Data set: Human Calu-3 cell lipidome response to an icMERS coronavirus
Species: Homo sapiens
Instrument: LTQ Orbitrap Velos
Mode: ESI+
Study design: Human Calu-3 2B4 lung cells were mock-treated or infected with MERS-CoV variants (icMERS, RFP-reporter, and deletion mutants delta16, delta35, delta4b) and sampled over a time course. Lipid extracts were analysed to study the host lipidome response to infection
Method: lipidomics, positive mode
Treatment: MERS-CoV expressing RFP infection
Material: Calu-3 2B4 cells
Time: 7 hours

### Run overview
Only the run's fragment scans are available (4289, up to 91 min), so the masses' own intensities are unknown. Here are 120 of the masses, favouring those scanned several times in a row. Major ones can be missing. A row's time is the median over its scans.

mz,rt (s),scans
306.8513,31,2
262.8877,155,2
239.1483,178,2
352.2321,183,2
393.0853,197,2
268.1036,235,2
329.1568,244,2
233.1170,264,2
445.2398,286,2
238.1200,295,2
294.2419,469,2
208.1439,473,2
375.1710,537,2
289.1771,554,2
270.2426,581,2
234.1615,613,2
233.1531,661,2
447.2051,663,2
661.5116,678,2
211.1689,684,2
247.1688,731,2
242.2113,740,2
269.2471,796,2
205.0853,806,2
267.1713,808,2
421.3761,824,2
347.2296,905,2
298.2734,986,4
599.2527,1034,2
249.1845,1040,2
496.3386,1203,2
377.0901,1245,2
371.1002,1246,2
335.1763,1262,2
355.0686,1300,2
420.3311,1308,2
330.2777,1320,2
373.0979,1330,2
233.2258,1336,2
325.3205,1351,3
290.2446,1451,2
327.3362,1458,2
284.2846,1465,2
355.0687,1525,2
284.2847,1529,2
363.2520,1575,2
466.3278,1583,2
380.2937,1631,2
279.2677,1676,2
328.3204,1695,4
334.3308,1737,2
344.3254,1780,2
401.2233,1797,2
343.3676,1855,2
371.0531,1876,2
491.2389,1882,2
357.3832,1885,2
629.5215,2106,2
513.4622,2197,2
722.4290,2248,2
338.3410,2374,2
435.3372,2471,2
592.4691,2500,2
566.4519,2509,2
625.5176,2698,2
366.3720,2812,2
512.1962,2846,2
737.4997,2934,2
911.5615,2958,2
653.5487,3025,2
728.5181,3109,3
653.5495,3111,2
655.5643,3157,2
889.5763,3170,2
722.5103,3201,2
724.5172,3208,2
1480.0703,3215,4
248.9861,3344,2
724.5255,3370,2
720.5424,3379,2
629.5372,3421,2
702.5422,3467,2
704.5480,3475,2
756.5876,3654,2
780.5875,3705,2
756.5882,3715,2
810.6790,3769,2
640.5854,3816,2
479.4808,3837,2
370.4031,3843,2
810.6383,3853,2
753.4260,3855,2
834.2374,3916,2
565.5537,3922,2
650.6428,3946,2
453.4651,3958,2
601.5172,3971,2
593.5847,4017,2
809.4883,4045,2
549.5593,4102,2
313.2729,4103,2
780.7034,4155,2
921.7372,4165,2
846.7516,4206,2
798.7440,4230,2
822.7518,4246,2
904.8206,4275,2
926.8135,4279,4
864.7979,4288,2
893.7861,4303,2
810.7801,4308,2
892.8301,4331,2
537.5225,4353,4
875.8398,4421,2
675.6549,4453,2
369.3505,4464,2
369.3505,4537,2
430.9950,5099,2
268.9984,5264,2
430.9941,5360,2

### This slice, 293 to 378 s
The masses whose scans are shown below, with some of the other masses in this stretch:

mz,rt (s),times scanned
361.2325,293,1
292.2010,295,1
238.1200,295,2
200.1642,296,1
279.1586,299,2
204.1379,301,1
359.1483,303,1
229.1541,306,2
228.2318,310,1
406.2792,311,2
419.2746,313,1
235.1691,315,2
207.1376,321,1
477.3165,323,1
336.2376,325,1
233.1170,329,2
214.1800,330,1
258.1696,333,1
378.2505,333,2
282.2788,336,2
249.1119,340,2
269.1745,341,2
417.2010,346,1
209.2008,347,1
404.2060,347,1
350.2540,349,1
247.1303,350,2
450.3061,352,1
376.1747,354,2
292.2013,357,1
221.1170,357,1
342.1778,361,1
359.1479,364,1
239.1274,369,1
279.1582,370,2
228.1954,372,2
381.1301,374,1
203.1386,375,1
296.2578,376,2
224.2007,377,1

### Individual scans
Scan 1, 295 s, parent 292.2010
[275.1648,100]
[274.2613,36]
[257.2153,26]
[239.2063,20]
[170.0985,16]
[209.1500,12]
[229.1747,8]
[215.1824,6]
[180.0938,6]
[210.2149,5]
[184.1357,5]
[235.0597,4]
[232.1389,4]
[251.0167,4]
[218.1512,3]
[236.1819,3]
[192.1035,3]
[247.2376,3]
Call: Tentative composition C16H26N3O2+. This scan alone may not settle the call.

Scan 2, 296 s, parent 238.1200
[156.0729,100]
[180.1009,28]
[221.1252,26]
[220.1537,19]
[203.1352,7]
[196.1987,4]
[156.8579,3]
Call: Ion formula C11H21KNO2+; adduct and structure open. This ion alone may not settle the call. Some main peaks are unassigned, so the spectrum may be mixed.

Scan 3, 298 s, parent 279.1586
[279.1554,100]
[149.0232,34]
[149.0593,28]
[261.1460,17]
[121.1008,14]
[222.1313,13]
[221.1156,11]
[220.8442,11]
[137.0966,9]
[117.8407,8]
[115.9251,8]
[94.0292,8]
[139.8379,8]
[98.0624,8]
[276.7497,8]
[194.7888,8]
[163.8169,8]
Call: C16H23O4+; most likely C16H22O4 as [M+H]+. No structure assigned.

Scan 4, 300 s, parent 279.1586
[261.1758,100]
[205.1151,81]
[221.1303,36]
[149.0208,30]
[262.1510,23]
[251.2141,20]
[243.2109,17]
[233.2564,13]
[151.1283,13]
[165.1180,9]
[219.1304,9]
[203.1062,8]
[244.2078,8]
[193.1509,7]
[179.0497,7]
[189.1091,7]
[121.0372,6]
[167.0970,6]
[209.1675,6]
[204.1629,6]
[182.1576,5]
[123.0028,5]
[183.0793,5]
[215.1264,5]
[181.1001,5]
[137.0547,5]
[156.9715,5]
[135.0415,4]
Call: Ion formula C16H23O4+; adduct and structure open. This scan alone may not settle the call. Some main peaks are unassigned, so the spectrum may be mixed.

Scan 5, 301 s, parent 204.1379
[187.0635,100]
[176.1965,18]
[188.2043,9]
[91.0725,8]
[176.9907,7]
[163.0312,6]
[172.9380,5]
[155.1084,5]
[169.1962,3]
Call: Tentative composition C13H18NO+. Some main peaks are unassigned, so the spectrum may be mixed.

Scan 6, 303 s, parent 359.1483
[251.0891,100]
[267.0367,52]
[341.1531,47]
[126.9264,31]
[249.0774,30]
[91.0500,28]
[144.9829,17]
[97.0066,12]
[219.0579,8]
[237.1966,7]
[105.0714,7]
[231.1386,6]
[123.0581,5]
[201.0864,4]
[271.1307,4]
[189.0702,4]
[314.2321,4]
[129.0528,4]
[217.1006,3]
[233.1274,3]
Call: Tentative composition C20H23O6+. This scan alone may not settle the call. Some main peaks are unassigned, so the spectrum may be mixed.

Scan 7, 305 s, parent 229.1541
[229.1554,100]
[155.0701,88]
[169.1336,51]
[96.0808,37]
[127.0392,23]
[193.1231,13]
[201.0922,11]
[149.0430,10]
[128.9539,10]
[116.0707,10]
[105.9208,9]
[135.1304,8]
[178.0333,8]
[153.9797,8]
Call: Ion formula C11H21N2O3+; adduct and structure open. This scan alone may not settle the call.
Fragment ions: m/z 96.0808 C6H10N+ (loss of C5H11NO3); m/z 116.0707 C5H10NO2+ (loss of C6H11NO); m/z 127.0392 C6H7O3+ (loss of C5H14N2); m/z 155.0701 C8H11O3+ (loss of C3H10N2); m/z 169.1336 C9H17N2O+ (loss of C2H4O2); m/z 229.1554 C11H21N2O3+ precursor

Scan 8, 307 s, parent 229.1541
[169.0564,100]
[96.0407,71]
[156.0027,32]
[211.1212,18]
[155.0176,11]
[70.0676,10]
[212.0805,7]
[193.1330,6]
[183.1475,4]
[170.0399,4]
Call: Tentative composition C11H21N2O3+. This scan alone may not settle the call. Some main peaks are unassigned, so the spectrum may be mixed.

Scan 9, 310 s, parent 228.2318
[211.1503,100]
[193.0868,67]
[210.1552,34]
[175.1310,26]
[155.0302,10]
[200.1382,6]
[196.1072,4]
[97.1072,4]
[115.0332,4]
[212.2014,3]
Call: Tentative composition C14H30NO+. Some main peaks are unassigned, so the spectrum may be mixed.

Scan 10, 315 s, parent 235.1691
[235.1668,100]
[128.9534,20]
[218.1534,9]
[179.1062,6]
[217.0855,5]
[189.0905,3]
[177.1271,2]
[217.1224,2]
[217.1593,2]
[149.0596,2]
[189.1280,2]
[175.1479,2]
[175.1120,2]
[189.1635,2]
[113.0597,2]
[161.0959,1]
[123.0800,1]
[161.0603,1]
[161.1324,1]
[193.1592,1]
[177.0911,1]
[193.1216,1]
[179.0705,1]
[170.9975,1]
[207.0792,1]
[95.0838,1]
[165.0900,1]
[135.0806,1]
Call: Neutral losses: H2O to 217.1593, C4H8 to 179.1062. By mass alone: 161.1324 C12H17+, 113.0597 C6H9O2+.

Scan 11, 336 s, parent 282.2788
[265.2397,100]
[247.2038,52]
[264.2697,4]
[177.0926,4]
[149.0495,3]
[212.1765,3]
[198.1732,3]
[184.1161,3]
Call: Ion formula C18H36NO+; adduct and structure open.

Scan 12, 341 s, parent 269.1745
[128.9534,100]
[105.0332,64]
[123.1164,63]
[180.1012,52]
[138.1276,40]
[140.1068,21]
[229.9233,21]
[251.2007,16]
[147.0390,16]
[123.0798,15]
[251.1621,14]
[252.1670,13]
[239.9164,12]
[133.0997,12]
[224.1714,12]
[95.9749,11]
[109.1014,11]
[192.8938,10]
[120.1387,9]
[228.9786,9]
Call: Tentative composition C15H25O4+. This scan alone may not settle the call.

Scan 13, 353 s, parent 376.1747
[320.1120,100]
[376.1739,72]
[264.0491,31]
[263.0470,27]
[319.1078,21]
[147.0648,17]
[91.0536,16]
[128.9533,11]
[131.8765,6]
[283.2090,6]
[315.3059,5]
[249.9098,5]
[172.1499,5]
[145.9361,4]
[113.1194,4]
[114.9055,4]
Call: Tentative composition C20H26NO6+. This scan alone may not settle the call.
Fragment ions: m/z 91.0536 C7H7+; m/z 147.0648 C6H11O4+; m/z 264.0491 C12H10NO6+ (loss of C8H16); m/z 320.1120 C16H18NO6+ (loss of C4H8); m/z 376.1739 C20H26NO6+ precursor

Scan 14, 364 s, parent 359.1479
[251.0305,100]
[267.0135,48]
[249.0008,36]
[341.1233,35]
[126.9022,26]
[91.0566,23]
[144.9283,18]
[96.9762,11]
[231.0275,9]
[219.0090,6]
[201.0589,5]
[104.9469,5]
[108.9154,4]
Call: Tentative composition C20H23O6+. This scan alone may not settle the call. Some main peaks are unassigned, so the spectrum may be mixed.

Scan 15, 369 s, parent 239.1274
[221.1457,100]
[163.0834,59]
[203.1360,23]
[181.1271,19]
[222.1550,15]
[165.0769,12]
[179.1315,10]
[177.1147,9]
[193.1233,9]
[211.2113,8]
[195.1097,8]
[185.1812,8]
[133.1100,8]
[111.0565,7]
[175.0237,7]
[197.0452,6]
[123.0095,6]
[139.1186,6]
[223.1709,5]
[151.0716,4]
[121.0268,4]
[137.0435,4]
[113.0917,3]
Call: Ion formula C13H19O4+; adduct and structure open. This scan alone may not settle the call. Some main peaks are unassigned, so the spectrum may be mixed.

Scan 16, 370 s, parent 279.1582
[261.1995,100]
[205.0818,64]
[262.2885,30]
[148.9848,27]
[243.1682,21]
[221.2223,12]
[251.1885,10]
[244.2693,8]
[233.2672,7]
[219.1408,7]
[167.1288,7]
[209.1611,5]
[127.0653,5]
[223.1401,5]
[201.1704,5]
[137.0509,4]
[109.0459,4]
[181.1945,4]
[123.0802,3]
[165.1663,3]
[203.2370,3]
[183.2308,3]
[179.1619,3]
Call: Ion formula C16H23O4+; adduct and structure open. This scan alone may not settle the call. Some main peaks are unassigned, so the spectrum may be mixed.

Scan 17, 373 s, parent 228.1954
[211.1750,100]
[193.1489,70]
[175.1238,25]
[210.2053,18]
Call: Tentative composition C13H26NO2+. This scan alone may not settle the call. Some main peaks are unassigned, so the spectrum may be mixed.

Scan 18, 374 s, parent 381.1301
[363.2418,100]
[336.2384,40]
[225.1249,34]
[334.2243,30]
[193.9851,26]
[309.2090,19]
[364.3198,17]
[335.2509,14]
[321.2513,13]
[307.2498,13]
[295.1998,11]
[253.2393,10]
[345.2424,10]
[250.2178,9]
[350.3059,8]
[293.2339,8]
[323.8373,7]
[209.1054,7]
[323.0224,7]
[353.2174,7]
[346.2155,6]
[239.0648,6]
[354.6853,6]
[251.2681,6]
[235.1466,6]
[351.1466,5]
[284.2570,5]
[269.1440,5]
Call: Tentative composition C20H22NaO6+.

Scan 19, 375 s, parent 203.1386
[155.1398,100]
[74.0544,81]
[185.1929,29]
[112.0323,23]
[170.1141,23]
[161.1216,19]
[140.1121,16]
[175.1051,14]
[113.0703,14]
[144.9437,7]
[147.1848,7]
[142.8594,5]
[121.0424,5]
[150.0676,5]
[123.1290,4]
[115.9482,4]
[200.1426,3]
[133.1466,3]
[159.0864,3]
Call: Tentative composition C9H19N2O3+. This scan alone may not settle the call. Some main peaks are unassigned, so the spectrum may be mixed.

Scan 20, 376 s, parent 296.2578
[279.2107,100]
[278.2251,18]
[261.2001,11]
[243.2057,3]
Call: Ion formula C18H34NO2+; adduct and structure open. This scan alone may not settle the call. Some main peaks are unassigned, so the spectrum may be mixed.

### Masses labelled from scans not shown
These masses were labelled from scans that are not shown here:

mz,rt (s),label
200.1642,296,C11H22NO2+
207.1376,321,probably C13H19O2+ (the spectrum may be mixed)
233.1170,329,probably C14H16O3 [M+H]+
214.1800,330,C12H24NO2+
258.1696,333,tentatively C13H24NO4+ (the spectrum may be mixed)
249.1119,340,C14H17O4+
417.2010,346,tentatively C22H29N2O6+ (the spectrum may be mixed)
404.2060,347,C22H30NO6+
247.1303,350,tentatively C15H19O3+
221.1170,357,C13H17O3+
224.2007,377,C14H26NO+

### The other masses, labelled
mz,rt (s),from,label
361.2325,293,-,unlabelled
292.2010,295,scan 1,tentatively C16H26N3O2+
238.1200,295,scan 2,probably C11H21KNO2+ (the spectrum may be mixed)
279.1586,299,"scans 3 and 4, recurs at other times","probably C16H22O4 [M+H]+ (perhaps background, or a peak's tail)"
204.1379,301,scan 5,tentatively C13H18NO+ (the spectrum may be mixed)
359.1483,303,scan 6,tentatively C20H23O6+ (the spectrum may be mixed)
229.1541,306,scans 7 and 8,probably C11H21N2O3+
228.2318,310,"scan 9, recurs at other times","tentatively C14H30NO+ (the spectrum may be mixed) (perhaps background, or a peak's tail)"
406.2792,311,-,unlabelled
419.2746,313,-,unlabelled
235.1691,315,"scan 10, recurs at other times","unlabelled (perhaps background, or a peak's tail)"
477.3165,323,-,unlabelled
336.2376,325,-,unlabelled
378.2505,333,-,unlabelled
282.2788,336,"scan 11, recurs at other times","probably C18H36NO+ (perhaps background, or a peak's tail)"
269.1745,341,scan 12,tentatively C15H25O4+
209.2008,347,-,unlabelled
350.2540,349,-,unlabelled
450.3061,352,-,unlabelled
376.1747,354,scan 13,tentatively C20H26NO6+
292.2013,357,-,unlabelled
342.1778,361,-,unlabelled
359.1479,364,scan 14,tentatively C20H23O6+ (the spectrum may be mixed)
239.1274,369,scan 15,probably C13H19O4+ (the spectrum may be mixed)
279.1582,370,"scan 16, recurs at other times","probably C16H23O4+ (the spectrum may be mixed) (perhaps background, or a peak's tail)"
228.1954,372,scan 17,tentatively C13H26NO2+ (the spectrum may be mixed)
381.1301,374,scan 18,tentatively C20H22NaO6+
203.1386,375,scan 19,tentatively C9H19N2O3+ (the spectrum may be mixed)
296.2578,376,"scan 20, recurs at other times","probably C18H34NO2+ (the spectrum may be mixed) (perhaps background, or a peak's tail)"